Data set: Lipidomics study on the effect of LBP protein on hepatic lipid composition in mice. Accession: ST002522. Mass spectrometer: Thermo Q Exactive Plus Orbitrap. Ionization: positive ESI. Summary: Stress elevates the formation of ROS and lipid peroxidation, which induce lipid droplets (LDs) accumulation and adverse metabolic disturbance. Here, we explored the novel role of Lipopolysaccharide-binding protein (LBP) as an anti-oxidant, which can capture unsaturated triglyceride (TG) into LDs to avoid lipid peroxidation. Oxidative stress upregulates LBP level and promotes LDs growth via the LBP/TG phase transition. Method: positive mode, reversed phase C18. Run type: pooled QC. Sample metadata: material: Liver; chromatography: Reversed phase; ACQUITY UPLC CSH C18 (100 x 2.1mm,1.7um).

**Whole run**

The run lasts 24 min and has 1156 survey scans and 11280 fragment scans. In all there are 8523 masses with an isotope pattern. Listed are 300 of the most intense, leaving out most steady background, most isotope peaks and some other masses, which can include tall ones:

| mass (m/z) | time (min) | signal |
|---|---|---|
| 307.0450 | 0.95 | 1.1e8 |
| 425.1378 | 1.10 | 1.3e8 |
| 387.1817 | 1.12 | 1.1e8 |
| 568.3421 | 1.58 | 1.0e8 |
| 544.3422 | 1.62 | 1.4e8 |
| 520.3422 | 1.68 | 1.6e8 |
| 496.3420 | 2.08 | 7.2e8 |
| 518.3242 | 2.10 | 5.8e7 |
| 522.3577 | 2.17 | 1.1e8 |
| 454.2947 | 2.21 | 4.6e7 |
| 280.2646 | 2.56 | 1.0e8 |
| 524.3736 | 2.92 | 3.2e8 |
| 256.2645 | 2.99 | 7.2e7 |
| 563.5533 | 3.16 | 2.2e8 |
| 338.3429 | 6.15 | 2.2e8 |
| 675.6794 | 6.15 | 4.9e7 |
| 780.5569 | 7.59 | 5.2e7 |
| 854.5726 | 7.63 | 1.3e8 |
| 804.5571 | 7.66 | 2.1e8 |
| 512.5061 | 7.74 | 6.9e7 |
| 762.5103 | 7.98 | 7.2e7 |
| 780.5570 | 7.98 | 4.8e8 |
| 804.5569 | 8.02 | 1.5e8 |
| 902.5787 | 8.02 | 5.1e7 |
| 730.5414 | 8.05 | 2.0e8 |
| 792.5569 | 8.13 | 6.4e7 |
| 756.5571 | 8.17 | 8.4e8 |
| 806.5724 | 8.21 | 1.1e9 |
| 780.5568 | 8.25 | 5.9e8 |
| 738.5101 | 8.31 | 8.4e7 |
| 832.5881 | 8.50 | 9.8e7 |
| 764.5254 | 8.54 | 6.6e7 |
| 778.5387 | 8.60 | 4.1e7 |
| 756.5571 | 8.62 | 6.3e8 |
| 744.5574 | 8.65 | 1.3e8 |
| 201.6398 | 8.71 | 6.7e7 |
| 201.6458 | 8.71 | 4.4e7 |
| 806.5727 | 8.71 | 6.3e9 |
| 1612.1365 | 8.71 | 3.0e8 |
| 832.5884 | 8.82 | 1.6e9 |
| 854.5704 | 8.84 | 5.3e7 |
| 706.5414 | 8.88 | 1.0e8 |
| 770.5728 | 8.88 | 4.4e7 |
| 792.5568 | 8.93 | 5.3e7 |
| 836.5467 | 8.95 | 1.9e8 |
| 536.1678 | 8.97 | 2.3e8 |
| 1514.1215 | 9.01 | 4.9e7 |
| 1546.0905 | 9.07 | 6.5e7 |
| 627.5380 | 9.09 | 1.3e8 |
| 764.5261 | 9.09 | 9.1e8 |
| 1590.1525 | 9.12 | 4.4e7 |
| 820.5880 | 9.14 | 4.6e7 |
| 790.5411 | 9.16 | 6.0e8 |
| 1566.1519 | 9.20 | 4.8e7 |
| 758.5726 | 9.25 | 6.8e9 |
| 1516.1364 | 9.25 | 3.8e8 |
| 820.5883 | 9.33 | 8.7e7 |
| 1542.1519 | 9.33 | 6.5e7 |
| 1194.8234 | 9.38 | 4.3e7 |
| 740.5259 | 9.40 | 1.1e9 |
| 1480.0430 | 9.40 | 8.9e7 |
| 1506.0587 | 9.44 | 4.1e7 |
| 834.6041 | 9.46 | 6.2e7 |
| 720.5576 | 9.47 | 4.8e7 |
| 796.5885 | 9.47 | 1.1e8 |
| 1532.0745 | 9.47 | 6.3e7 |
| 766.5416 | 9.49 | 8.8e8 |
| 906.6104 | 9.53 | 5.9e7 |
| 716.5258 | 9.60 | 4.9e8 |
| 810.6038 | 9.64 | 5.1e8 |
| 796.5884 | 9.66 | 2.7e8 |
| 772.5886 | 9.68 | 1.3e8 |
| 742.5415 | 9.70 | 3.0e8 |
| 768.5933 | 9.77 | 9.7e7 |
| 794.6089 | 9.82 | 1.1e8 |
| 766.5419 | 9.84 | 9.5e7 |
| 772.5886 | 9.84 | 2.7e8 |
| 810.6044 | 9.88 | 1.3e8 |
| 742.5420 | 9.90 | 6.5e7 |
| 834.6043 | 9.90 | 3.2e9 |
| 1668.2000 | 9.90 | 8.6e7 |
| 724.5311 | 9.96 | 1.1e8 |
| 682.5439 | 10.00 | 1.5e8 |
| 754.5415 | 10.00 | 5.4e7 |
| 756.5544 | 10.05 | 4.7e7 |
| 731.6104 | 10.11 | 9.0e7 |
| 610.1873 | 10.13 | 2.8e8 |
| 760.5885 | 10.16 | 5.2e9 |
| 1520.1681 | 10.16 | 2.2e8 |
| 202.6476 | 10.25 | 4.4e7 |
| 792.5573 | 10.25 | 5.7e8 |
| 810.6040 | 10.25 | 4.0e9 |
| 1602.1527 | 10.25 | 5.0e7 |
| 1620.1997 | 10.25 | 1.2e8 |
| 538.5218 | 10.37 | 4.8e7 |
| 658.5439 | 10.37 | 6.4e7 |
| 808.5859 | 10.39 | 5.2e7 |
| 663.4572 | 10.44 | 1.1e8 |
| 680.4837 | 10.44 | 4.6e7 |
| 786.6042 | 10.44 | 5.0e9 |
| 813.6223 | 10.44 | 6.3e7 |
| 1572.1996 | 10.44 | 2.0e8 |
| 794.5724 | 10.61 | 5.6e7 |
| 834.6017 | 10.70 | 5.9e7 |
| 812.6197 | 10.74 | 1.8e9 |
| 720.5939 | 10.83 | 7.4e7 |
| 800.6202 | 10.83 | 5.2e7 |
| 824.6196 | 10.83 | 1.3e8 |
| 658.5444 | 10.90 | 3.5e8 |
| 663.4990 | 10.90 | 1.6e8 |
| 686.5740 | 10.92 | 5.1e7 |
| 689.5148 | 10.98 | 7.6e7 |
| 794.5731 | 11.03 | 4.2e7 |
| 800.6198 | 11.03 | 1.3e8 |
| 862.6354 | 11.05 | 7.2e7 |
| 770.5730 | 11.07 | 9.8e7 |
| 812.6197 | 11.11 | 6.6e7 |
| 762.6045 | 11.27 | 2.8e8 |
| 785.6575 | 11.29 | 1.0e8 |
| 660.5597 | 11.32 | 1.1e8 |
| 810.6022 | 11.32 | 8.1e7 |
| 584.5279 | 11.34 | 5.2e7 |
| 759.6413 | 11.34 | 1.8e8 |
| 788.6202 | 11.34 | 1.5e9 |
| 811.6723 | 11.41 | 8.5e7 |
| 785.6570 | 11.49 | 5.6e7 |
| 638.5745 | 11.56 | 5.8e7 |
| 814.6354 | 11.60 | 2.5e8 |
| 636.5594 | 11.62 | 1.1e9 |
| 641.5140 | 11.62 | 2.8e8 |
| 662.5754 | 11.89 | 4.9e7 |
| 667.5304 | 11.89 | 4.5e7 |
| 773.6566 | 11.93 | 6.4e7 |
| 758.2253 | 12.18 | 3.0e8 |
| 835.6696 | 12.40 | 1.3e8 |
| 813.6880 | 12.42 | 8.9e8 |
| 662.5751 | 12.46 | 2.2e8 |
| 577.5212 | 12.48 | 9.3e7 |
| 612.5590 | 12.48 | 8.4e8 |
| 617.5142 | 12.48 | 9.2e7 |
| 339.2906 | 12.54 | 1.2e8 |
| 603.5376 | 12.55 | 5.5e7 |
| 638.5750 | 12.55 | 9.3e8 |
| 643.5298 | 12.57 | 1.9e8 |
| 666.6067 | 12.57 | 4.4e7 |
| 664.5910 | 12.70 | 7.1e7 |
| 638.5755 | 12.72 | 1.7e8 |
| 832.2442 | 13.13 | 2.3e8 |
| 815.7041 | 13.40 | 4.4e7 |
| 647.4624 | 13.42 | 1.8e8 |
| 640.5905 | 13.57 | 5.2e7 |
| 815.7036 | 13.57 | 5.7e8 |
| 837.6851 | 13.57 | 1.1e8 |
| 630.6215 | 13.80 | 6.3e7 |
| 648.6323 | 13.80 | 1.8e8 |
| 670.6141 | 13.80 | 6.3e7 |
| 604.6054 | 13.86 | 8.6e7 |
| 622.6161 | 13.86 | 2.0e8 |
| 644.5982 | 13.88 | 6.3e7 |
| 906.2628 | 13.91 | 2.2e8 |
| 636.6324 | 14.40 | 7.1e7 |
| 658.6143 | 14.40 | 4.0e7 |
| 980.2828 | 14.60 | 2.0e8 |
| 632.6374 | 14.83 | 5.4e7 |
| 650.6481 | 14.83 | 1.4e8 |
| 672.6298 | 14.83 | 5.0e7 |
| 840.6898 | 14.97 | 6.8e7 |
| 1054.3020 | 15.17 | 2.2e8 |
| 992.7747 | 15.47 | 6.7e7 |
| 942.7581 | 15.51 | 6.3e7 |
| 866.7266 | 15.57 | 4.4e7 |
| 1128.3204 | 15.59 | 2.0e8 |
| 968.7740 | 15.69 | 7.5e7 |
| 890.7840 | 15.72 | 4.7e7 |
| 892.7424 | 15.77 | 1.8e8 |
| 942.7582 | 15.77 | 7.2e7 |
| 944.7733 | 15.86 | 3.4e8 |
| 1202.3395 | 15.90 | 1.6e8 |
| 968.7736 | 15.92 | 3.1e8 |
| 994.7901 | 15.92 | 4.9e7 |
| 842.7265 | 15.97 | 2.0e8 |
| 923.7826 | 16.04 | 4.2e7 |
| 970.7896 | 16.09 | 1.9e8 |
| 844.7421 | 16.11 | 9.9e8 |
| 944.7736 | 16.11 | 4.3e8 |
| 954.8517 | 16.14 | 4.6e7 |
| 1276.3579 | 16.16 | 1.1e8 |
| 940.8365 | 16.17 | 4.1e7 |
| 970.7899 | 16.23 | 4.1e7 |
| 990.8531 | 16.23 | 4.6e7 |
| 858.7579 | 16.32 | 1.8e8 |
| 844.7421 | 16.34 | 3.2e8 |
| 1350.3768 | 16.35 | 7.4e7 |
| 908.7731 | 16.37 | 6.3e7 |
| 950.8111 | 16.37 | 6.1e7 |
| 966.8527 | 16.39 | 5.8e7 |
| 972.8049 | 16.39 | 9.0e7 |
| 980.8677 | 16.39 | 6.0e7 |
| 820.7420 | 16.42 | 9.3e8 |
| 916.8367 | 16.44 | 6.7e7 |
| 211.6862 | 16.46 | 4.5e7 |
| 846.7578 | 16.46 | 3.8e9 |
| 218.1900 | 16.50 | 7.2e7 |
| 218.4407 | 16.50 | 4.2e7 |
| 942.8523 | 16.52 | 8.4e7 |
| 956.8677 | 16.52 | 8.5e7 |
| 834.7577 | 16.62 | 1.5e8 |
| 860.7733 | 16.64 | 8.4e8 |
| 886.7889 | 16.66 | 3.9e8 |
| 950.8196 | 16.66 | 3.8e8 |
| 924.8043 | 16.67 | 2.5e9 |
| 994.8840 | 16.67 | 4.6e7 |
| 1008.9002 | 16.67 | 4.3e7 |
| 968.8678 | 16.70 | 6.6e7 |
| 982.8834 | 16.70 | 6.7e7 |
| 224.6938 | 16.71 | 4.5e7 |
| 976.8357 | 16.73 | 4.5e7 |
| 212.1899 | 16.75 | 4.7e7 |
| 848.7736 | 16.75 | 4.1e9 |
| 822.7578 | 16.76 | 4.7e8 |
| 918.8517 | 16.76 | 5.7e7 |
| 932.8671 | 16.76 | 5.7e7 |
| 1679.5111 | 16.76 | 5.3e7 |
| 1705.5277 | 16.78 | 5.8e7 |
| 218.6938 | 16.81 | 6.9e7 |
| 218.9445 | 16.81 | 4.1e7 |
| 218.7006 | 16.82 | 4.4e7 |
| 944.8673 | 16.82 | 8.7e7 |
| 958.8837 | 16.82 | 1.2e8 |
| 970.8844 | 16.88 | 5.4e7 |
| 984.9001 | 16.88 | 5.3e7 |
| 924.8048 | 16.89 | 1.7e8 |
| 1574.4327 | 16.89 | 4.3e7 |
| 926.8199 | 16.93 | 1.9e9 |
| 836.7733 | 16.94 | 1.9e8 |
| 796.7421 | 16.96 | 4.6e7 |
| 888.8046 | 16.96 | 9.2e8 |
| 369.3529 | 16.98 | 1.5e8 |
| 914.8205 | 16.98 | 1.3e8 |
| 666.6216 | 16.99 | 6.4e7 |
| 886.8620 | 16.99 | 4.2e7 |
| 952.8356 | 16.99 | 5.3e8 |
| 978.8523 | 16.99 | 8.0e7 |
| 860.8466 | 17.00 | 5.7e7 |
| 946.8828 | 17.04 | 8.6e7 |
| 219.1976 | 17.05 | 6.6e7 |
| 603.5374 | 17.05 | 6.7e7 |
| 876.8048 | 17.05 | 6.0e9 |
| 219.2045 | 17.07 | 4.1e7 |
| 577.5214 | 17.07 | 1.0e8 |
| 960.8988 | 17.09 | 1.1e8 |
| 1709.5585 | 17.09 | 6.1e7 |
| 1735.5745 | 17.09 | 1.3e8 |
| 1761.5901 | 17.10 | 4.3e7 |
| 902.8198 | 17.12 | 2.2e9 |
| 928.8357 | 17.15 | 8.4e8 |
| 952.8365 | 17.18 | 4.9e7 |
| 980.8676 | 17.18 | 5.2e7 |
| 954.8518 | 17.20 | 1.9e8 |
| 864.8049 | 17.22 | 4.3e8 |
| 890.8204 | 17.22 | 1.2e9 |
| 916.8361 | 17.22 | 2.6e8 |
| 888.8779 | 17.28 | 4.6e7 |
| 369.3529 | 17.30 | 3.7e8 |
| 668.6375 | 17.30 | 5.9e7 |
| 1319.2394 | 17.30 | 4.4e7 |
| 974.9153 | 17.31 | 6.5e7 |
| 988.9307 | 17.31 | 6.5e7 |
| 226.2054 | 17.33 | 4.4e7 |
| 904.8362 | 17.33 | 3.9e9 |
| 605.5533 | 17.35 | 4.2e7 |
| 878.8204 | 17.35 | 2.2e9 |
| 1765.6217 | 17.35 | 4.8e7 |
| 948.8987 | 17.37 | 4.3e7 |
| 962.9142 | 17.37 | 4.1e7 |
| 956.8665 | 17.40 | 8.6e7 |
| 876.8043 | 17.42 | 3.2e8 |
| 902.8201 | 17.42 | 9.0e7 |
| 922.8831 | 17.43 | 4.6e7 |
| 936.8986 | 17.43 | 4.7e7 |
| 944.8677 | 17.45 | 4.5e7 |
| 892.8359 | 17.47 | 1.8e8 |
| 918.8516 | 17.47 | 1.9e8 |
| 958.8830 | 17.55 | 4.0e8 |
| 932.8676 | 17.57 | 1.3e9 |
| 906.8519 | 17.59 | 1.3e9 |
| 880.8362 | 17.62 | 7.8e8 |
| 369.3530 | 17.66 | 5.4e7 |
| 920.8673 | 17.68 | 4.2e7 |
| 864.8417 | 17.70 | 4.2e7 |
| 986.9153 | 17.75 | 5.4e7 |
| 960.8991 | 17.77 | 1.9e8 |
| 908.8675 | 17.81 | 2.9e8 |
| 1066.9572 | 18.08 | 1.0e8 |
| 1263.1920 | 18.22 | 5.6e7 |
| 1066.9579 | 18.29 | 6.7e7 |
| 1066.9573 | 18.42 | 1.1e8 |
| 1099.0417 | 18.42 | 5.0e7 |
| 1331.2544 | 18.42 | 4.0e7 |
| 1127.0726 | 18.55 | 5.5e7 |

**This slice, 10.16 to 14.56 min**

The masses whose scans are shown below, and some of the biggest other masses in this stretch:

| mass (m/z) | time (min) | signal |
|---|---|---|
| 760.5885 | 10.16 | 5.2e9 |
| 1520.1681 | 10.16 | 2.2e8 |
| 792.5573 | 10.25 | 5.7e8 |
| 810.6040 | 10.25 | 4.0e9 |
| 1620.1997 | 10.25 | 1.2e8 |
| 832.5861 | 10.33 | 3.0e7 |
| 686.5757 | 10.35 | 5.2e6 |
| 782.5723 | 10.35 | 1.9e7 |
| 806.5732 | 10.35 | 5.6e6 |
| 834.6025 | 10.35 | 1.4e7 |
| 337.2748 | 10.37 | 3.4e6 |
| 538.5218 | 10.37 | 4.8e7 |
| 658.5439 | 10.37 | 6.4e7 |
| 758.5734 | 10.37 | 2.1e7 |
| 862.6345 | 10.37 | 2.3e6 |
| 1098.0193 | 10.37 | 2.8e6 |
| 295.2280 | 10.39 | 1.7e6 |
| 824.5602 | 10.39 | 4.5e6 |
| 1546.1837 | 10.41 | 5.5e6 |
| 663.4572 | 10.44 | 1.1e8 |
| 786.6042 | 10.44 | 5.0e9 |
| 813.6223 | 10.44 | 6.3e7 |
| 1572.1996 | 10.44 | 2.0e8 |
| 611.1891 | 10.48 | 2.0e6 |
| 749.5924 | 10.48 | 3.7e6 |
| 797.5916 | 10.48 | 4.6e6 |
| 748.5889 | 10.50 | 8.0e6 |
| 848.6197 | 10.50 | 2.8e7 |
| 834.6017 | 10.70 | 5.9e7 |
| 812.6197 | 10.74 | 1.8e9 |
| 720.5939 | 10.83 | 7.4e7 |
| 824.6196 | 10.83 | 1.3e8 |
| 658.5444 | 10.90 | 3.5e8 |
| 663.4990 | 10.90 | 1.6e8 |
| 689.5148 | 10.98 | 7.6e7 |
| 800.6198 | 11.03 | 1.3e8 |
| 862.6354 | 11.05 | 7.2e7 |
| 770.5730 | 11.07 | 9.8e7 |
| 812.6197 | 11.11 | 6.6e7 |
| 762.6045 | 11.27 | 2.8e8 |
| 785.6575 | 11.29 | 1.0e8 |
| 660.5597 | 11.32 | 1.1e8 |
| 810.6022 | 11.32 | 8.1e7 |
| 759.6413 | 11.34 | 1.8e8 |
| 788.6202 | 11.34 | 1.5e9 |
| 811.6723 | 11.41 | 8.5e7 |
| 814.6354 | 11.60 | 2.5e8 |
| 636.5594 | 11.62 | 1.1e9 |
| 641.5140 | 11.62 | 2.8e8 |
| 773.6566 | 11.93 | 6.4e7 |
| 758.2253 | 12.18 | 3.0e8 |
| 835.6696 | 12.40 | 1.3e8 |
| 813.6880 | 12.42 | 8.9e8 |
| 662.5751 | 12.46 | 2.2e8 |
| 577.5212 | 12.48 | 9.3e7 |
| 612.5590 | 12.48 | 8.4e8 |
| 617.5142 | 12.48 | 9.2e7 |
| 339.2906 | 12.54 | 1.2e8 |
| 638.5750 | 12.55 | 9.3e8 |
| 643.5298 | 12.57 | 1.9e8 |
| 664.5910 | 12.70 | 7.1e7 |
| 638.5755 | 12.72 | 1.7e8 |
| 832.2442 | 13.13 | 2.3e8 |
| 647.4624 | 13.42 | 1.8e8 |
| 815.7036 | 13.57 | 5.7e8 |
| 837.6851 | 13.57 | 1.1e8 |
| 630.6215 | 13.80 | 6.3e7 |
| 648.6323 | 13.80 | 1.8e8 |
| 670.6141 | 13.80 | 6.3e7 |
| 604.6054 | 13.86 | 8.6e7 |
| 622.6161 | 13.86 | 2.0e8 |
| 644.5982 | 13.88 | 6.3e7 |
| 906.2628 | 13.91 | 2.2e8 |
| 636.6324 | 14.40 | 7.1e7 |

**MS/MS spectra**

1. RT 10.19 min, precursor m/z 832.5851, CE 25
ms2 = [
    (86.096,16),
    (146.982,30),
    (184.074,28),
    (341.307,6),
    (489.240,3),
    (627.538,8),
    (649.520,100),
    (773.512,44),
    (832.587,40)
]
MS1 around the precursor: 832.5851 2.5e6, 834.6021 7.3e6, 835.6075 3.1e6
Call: C46H84NNaO8P+; most likely C46H84NO8P as [M+Na]+. No structure assigned. Class: Glycerophospholipids.
Annotated peaks:
  86.096: C5H12N+
  146.982: C2H5NaO4P+
  341.307: C21H41O3+
  773.512: C43H75NaO8P+ (C3H9N lost)
  832.587: C46H84NNaO8P+ precursor

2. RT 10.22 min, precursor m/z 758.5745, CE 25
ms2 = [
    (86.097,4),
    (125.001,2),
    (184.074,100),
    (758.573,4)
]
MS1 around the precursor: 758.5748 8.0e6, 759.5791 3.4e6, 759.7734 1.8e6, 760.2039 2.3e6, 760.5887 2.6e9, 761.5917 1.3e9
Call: Lipid PC 34:2 (C42H80NO8P, [M+H]+); chains and positions are not fixed.
Annotated peaks:
  86.097: C5H12N+
  184.074: C5H15NO4P+
  758.573: C42H81NO8P+ precursor

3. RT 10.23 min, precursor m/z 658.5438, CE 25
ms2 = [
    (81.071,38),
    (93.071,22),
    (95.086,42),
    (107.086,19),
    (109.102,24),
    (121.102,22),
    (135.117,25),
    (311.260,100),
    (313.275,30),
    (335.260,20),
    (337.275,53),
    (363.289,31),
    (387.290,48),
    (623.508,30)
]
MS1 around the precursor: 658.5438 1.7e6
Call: Lipid: DG 38:6 (C41H68O5, [M+NH4]+).
Annotated peaks:
  81.071: C6H9+
  93.071: C7H9+
  95.086: C7H11+
  107.086: C8H11+
  109.102: C8H13+
  135.117: C10H15+
  311.260: C19H35O3+
  335.260: C21H35O3+
  623.508: C41H67O4+ (H2O + NH3 lost)

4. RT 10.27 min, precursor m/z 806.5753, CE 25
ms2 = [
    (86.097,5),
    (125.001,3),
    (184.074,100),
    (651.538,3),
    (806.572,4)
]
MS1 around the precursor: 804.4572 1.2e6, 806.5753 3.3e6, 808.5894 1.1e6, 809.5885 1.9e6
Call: Lipid PC 38:6 (C46H80NO8P, [M+H]+); chains and positions are not fixed.
Annotated peaks:
  86.097: C5H12N+
  184.074: C5H15NO4P+
  806.572: C46H81NO8P+ precursor

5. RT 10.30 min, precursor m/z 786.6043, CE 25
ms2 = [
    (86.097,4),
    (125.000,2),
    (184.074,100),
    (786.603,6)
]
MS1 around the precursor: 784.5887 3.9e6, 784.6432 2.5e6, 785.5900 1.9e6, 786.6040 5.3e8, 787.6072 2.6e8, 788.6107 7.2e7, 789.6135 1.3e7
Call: Composition C44H85NO8P+; not identified further.
Annotated peaks:
  86.097: C5H12N+
  184.074: C5H15NO4P+
  786.603: C44H85NO8P+ precursor

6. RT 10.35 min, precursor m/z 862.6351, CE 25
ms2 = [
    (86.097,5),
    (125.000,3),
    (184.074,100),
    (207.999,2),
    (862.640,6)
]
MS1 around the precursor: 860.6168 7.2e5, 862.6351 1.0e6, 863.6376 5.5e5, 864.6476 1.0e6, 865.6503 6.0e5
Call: C50H89NO8P+; most likely C50H88NO8P as [M+H]+. No structure assigned. Class: Glycerophospholipids.
Annotated peaks:
  86.097: C5H12N+
  184.074: C5H15NO4P+
  862.640: C50H89NO8P+ precursor

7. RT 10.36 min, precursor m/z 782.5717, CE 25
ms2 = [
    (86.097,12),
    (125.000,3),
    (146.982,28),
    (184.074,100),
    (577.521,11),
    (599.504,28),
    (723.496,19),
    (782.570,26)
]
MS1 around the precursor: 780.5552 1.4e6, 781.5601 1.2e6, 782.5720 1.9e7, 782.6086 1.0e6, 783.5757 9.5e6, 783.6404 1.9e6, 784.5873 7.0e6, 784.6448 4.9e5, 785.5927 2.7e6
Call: Composition C42H82NNaO8P+; not identified further. Class: Glycerophospholipids.
Annotated peaks:
  86.097: C5H12N+
  146.982: C2H5NaO4P+
  577.521: C35H70NaO4+
  599.504: C37H68NaO4+
  782.570: C42H82NNaO8P+ precursor

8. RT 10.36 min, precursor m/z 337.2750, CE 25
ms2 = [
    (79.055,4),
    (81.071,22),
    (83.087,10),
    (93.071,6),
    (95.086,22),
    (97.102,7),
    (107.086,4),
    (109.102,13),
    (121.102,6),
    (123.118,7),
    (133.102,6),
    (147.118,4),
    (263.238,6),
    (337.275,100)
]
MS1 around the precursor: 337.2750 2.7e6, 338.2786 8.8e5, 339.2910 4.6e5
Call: Composition C21H37O3+; not identified further.
Annotated peaks:
  79.055: C6H7+
  81.071: C6H9+
  83.087: C6H11+
  93.071: C7H9+
  95.086: C7H11+
  97.102: C7H13+
  107.086: C8H11+
  109.102: C8H13+
  123.118: C9H15+
  133.102: C10H13+
  147.118: C11H15+
  337.275: C21H37O3+ precursor

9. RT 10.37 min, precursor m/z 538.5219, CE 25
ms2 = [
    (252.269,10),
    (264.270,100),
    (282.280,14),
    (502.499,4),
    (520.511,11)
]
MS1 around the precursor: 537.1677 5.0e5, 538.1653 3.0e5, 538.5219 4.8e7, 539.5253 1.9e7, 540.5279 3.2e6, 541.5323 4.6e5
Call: Fragments are those of a ceramide. Mass fits Cer 18:1;O2/16:0, C34H67NO3, as [M+H]+.
Annotated peaks:
  520.511: C34H66NO2+ (H2O lost)

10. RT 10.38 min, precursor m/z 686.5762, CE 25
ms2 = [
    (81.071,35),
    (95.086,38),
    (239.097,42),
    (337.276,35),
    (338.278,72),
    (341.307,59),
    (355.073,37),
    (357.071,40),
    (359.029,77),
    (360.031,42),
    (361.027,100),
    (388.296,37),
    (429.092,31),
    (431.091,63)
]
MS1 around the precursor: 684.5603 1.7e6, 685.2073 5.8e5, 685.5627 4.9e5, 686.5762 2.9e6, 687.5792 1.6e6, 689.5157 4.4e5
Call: Tentative composition C43H76NO5+. This spectrum alone may not be enough to confirm it.

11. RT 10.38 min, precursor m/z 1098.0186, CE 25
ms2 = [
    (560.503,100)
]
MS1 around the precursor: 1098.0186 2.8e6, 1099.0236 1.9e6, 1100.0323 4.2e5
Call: Appears at about the same time as scan 9, and together they fit one molecule, C34H67NO3, as [M+H]+ there and [2M+Na]+ here. That would make the ion C68H134N2NaO6+.

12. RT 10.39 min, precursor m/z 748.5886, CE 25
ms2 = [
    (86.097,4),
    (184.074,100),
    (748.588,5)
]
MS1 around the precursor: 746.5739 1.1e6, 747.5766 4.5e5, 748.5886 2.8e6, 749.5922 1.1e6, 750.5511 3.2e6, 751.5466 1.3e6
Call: C41H83NO8P+; most likely C41H82NO8P as [M+H]+. No structure assigned. Class: Glycerophospholipids.
Annotated peaks:
  184.074: C5H15NO4P+
  748.588: C41H83NO8P+ precursor

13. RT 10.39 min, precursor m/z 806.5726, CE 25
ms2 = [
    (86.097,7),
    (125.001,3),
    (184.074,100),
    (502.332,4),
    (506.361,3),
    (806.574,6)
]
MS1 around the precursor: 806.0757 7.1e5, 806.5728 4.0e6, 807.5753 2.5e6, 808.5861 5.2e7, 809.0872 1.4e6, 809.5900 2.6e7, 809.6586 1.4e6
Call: Lipid PC 38:6 (C46H80NO8P, [M+H]+); chains and positions are not fixed.
Annotated peaks:
  86.097: C5H12N+
  184.074: C5H15NO4P+
  806.574: C46H81NO8P+ precursor

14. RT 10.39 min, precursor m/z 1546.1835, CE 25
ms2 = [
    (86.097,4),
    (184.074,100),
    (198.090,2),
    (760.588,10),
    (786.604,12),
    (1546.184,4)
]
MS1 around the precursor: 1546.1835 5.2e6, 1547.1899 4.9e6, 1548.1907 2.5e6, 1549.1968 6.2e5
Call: A weak lead: PC 34:0, C42H84NO8P, [2M+Na]+. This ion alone may not settle the call.

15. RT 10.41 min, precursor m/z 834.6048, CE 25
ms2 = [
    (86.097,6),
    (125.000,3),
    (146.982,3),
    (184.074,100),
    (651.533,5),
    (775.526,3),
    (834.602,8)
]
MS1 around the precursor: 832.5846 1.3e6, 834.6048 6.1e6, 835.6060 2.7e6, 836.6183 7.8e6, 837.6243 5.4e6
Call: Lipid PC 40:6 (C48H84NO8P, [M+H]+); chains and positions are not fixed.
Annotated peaks:
  86.097: C5H12N+
  184.074: C5H15NO4P+
  834.602: C48H85NO8P+ precursor

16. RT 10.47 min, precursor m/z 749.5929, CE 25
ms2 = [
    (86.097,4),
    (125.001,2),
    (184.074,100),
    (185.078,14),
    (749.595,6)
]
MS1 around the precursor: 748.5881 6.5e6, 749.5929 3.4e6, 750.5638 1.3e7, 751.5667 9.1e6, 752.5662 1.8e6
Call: Likely the lipid PC 33:0 (C41H82NO8P, [M+H]+). What was isolated is the M+1 isotope of that ion.

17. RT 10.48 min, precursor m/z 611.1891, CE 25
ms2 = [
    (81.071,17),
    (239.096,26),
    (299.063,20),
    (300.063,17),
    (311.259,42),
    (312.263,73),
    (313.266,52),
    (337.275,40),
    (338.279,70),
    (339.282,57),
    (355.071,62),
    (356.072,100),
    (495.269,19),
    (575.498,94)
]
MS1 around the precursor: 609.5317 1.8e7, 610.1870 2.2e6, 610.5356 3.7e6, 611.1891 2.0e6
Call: Small ions: 81.071 C6H9+. Formula: undetermined. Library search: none.

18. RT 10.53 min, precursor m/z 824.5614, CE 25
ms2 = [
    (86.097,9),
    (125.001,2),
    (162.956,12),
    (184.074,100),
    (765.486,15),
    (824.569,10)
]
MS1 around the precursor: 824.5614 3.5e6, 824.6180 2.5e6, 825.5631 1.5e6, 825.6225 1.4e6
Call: Likely the lipid PC 36:2 (C44H84NO8P, [M+K]+). This ion alone may not settle the call.
Annotated peaks:
  86.097: C5H12N+
  162.956: C2H5KO4P+
  765.486: C41H75KO8P+ (C3H9N lost)
  824.569: C44H84KNO8P+ precursor

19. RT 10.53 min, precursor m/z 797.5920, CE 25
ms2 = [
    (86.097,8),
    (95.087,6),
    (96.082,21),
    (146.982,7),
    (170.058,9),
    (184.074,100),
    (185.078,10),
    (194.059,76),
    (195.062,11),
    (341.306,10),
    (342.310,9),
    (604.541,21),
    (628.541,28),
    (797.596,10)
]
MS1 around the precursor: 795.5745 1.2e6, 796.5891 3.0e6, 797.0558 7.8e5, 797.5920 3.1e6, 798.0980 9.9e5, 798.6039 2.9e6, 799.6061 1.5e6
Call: Likely the lipid PE 40:4 (C45H82NO8P, [M+H]+). What was isolated is the M+1 isotope of that ion.

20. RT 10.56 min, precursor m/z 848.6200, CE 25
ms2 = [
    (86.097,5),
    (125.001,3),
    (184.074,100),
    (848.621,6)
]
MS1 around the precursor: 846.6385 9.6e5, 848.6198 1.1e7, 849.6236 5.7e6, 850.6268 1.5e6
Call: C49H87NO8P+; most likely C49H86NO8P as [M+H]+. No structure assigned. Class: Glycerophospholipids.
Annotated peaks:
  86.097: C5H12N+
  184.074: C5H15NO4P+
  848.621: C49H87NO8P+ precursor

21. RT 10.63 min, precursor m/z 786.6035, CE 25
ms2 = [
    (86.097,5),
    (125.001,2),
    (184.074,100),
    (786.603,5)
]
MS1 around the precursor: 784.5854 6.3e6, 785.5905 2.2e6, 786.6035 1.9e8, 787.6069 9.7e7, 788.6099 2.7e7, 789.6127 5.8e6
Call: Elutes with scan 18, and the two masses fit one molecule, C44H84NO8P, as [M+K]+ there and [M+H]+ here. That would make the ion C44H85NO8P+.
Annotated peaks:
  86.097: C5H12N+
  184.074: C5H15NO4P+
  786.603: C44H85NO8P+ precursor

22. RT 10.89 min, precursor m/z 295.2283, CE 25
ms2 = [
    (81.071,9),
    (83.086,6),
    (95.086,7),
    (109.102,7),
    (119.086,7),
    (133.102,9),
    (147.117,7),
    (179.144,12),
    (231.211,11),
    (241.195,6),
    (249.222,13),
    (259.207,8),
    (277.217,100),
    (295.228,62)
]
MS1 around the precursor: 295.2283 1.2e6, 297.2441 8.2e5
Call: C18H31O3+; most likely C18H30O3 as [M+H]+. No structure assigned.

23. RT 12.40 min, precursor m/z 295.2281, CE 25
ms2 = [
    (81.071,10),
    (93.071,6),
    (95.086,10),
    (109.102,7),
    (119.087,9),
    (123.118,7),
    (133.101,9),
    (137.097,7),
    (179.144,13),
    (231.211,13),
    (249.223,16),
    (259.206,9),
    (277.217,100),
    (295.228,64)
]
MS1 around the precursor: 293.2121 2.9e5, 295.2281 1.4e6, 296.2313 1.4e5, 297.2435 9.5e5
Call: C18H31O3+; most likely C18H30O3 as [M+H]+. No structure assigned.

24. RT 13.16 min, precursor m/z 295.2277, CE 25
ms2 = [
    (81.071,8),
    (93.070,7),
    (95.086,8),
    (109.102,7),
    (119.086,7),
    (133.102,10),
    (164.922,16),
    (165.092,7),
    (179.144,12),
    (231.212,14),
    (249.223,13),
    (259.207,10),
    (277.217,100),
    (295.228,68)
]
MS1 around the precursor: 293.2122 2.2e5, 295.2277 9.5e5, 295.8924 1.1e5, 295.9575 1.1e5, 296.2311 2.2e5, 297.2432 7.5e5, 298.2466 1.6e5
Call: Composition C18H31O3+; not identified further.
Annotated peaks:
  81.071: C6H9+
  93.070: C7H9+
  95.086: C7H11+
  109.102: C8H13+
  119.086: C9H11+
  133.102: C10H13+
  165.092: C10H13O2+
  179.144: C12H19O+
  249.223: C17H29O+ (CH2O2 lost)
  259.207: C18H27O+ (2 H2O lost)
  277.217: C18H29O2+ (H2O lost)
  295.228: C18H31O3+ precursor

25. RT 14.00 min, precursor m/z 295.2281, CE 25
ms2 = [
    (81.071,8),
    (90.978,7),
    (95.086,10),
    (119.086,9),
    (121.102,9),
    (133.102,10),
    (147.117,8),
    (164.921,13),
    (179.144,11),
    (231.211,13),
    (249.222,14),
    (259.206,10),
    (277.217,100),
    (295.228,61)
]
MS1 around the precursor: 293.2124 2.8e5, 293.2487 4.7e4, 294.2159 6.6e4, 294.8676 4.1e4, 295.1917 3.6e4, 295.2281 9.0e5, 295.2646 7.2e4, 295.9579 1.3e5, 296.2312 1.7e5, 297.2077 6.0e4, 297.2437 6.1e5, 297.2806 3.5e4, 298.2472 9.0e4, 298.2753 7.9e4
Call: Composition C18H31O3+; not identified further.

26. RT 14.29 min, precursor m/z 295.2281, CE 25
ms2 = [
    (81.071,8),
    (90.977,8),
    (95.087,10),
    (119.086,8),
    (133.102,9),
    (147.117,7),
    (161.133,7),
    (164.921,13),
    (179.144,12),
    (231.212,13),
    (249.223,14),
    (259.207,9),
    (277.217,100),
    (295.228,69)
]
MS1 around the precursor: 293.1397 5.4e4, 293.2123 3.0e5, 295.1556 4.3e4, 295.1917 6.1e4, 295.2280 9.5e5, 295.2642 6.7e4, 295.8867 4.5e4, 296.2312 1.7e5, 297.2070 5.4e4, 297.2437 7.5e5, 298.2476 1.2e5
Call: C18H31O3+; most likely C18H30O3 as [M+H]+. No structure assigned.

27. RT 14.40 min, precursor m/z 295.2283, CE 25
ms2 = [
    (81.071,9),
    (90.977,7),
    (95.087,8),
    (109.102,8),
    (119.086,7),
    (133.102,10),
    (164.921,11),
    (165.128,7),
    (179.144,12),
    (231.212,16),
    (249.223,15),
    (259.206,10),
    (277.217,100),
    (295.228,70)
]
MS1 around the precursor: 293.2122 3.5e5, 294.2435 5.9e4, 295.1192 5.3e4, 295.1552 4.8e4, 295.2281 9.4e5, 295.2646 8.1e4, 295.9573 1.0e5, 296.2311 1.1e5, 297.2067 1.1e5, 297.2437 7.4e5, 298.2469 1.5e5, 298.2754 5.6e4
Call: C18H31O3+; most likely C18H30O3 as [M+H]+. No structure assigned.

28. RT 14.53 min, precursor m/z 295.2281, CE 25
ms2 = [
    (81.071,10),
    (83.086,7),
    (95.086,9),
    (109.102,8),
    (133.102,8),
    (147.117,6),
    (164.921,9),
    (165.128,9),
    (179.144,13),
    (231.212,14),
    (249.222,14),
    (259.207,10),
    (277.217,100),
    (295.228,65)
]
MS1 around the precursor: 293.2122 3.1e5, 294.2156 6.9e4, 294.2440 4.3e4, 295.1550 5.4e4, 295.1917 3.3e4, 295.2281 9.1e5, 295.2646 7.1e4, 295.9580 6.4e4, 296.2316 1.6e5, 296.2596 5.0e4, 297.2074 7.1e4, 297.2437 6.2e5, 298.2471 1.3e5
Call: Composition C18H31O3+; not identified further.

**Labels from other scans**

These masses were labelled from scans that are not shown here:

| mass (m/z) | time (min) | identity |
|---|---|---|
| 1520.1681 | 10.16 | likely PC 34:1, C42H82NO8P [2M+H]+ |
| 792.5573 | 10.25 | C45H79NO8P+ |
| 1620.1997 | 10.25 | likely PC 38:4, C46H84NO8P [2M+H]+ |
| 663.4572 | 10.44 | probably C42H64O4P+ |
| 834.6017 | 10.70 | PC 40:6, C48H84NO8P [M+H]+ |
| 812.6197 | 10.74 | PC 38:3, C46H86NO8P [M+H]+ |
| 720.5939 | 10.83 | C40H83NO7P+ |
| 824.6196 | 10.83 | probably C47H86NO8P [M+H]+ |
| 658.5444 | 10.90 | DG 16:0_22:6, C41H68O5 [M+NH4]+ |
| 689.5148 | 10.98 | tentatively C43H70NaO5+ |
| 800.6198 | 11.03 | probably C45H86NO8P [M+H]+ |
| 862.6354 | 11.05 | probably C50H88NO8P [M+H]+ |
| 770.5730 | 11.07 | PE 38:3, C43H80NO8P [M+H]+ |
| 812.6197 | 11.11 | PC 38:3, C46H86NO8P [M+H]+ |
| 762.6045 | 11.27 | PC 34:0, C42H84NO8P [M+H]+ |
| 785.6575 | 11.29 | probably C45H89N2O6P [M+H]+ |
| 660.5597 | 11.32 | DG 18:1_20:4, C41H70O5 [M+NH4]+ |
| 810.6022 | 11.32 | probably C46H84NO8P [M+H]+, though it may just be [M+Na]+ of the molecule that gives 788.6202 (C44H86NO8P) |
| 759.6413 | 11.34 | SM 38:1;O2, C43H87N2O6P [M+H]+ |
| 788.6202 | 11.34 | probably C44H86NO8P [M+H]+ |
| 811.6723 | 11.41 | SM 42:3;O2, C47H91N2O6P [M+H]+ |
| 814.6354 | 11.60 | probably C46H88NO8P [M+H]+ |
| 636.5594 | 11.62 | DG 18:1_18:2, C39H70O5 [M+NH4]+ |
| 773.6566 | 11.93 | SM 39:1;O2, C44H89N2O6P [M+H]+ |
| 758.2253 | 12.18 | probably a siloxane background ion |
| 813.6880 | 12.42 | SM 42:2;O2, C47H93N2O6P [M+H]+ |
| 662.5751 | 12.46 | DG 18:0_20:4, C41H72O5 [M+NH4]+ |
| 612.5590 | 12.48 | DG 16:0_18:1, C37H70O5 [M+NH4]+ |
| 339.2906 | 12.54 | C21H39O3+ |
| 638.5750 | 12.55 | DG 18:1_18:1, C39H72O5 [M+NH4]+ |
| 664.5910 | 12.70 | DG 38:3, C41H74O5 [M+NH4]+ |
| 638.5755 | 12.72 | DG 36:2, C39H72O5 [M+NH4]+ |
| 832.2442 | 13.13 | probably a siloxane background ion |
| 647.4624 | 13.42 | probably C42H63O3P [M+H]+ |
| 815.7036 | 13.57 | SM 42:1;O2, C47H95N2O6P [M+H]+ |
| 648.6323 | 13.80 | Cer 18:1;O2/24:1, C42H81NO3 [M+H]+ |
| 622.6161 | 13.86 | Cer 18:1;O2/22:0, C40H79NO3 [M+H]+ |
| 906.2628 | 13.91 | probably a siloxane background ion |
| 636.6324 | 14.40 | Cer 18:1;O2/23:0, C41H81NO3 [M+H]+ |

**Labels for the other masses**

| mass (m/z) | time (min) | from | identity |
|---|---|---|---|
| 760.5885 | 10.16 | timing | probably [M+H]+ of the molecule that gives 1520.1681 (likely PC 34:1) |
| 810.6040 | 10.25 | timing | probably [M+H]+ of the molecule that gives 1620.1997 (likely PC 38:4) |
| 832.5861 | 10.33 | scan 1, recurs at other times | probably C46H84NO8P [M+Na]+ (perhaps background, or a peak's tail) |
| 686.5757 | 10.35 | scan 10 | tentatively C43H76NO5+ |
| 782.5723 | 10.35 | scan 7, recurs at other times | C42H82NNaO8P+ (perhaps background, or a peak's tail) |
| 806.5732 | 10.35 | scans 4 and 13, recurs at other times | PC 38:6, C46H80NO8P [M+H]+ (perhaps background, or a peak's tail) |
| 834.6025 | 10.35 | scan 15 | PC 40:6, C48H84NO8P [M+H]+ |
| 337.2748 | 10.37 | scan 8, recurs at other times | C21H37O3+ (perhaps background, or a peak's tail) |
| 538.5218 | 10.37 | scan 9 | Cer 18:1;O2/16:0, C34H67NO3 [M+H]+ |
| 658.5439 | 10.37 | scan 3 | DG 38:6, C41H68O5 [M+NH4]+ |
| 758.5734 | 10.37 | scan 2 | PC 34:2, C42H80NO8P [M+H]+ |
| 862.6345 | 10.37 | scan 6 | probably C50H88NO8P [M+H]+ |
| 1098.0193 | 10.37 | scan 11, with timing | probably [2M+Na]+ of the molecule that gives 538.5218 (Cer 18:1;O2/16:0) |
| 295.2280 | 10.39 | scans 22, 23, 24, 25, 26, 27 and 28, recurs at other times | probably C18H30O3 [M+H]+ (perhaps background, or a peak's tail) |
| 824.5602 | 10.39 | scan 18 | likely PC 36:2, C44H84NO8P [M+K]+ |
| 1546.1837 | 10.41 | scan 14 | tentatively PC 34:0, C42H84NO8P [2M+Na]+ |
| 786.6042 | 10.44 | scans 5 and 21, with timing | probably [M+H]+ of the molecule that gives 824.5602 (likely PC 36:2) |
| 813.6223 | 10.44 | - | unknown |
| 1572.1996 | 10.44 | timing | probably [2M+H]+ of the molecule that gives 824.5602 (likely PC 36:2) |
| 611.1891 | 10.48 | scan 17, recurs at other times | unknown (perhaps background, or a peak's tail) |
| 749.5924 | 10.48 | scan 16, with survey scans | probably an isotope peak of 748.5889 |
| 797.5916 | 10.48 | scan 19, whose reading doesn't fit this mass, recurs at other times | unknown (perhaps background, or a peak's tail) |
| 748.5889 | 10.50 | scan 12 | probably C41H82NO8P [M+H]+ |
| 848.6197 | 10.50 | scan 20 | probably C49H86NO8P [M+H]+ |
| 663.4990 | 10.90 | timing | probably [M+Na]+ of the molecule that gives 658.5444 (DG 16:0_22:6) |
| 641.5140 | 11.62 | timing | probably [M+Na]+ of the molecule that gives 636.5594 (DG 18:1_18:2) |
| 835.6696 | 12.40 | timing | probably [M+Na]+ of the molecule that gives 813.6880 (SM 42:2;O2) |
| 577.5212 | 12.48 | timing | probably [M+H-H2O]+ of the molecule that gives 612.5590 (DG 16:0_18:1) |
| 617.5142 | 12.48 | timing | probably [M+Na]+ of the molecule that gives 612.5590 (DG 16:0_18:1) |
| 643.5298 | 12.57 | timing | probably [M+Na]+ of the molecule that gives 638.5750 (DG 18:1_18:1) |
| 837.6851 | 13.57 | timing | probably [M+Na]+ of the molecule that gives 815.7036 (SM 42:1;O2) |
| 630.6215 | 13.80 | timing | probably [M+H-H2O]+ of the molecule that gives 648.6323 (Cer 18:1;O2/24:1) |
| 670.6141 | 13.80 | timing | probably [M+Na]+ of the molecule that gives 648.6323 (Cer 18:1;O2/24:1) |
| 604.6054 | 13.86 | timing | probably [M+H-H2O]+ of the molecule that gives 622.6161 (Cer 18:1;O2/22:0) |
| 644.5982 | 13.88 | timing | probably [M+Na]+ of the molecule that gives 622.6161 (Cer 18:1;O2/22:0) |

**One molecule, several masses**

- At 10.16 min, 2 masses probably come from one molecule, likely PC 34:1 (C42H82NO8P): 1520.1681 [2M+H]+ and 760.5885 [M+H]+.
- At 10.25 min, 2 masses probably come from one molecule, likely PC 38:4 (C46H84NO8P): 1620.1997 [2M+H]+ and 810.6040 [M+H]+.
- At 10.37 min, 2 masses probably come from one molecule, Cer 18:1;O2/16:0 (C34H67NO3): 538.5218 [M+H]+ and 1098.0193 [2M+Na]+.
- At 10.39 min, 3 masses probably come from one molecule, likely PC 36:2 (C44H84NO8P): 824.5602 [M+K]+, 786.6042 [M+H]+ and 1572.1996 [2M+H]+.
- At 10.90 min, 2 masses probably come from one molecule, DG 16:0_22:6 (C41H68O5): 658.5444 [M+NH4]+ and 663.4990 [M+Na]+.
- At 11.62 min, 2 masses probably come from one molecule, DG 18:1_18:2 (C39H70O5): 636.5594 [M+NH4]+ and 641.5140 [M+Na]+.
- At 12.42 min, 2 masses probably come from one molecule, SM 42:2;O2 (C47H93N2O6P): 813.6880 [M+H]+ and 835.6696 [M+Na]+.
- At 12.48 min, 3 masses probably come from one molecule, DG 16:0_18:1 (C37H70O5): 612.5590 [M+NH4]+, 617.5142 [M+Na]+ and 577.5212 [M+H-H2O]+.
- At 12.55 min, 2 masses probably come from one molecule, DG 18:1_18:1 (C39H72O5): 638.5750 [M+NH4]+ and 643.5298 [M+Na]+.
- At 13.57 min, 2 masses probably come from one molecule, SM 42:1;O2 (C47H95N2O6P): 815.7036 [M+H]+ and 837.6851 [M+Na]+.
- At 13.80 min, 3 masses probably come from one molecule, Cer 18:1;O2/24:1 (C42H81NO3): 648.6323 [M+H]+, 670.6141 [M+Na]+ and 630.6215 [M+H-H2O]+.
- At 13.86 min, 3 masses probably come from one molecule, Cer 18:1;O2/22:0 (C40H79NO3): 622.6161 [M+H]+, 644.5982 [M+Na]+ and 604.6054 [M+H-H2O]+.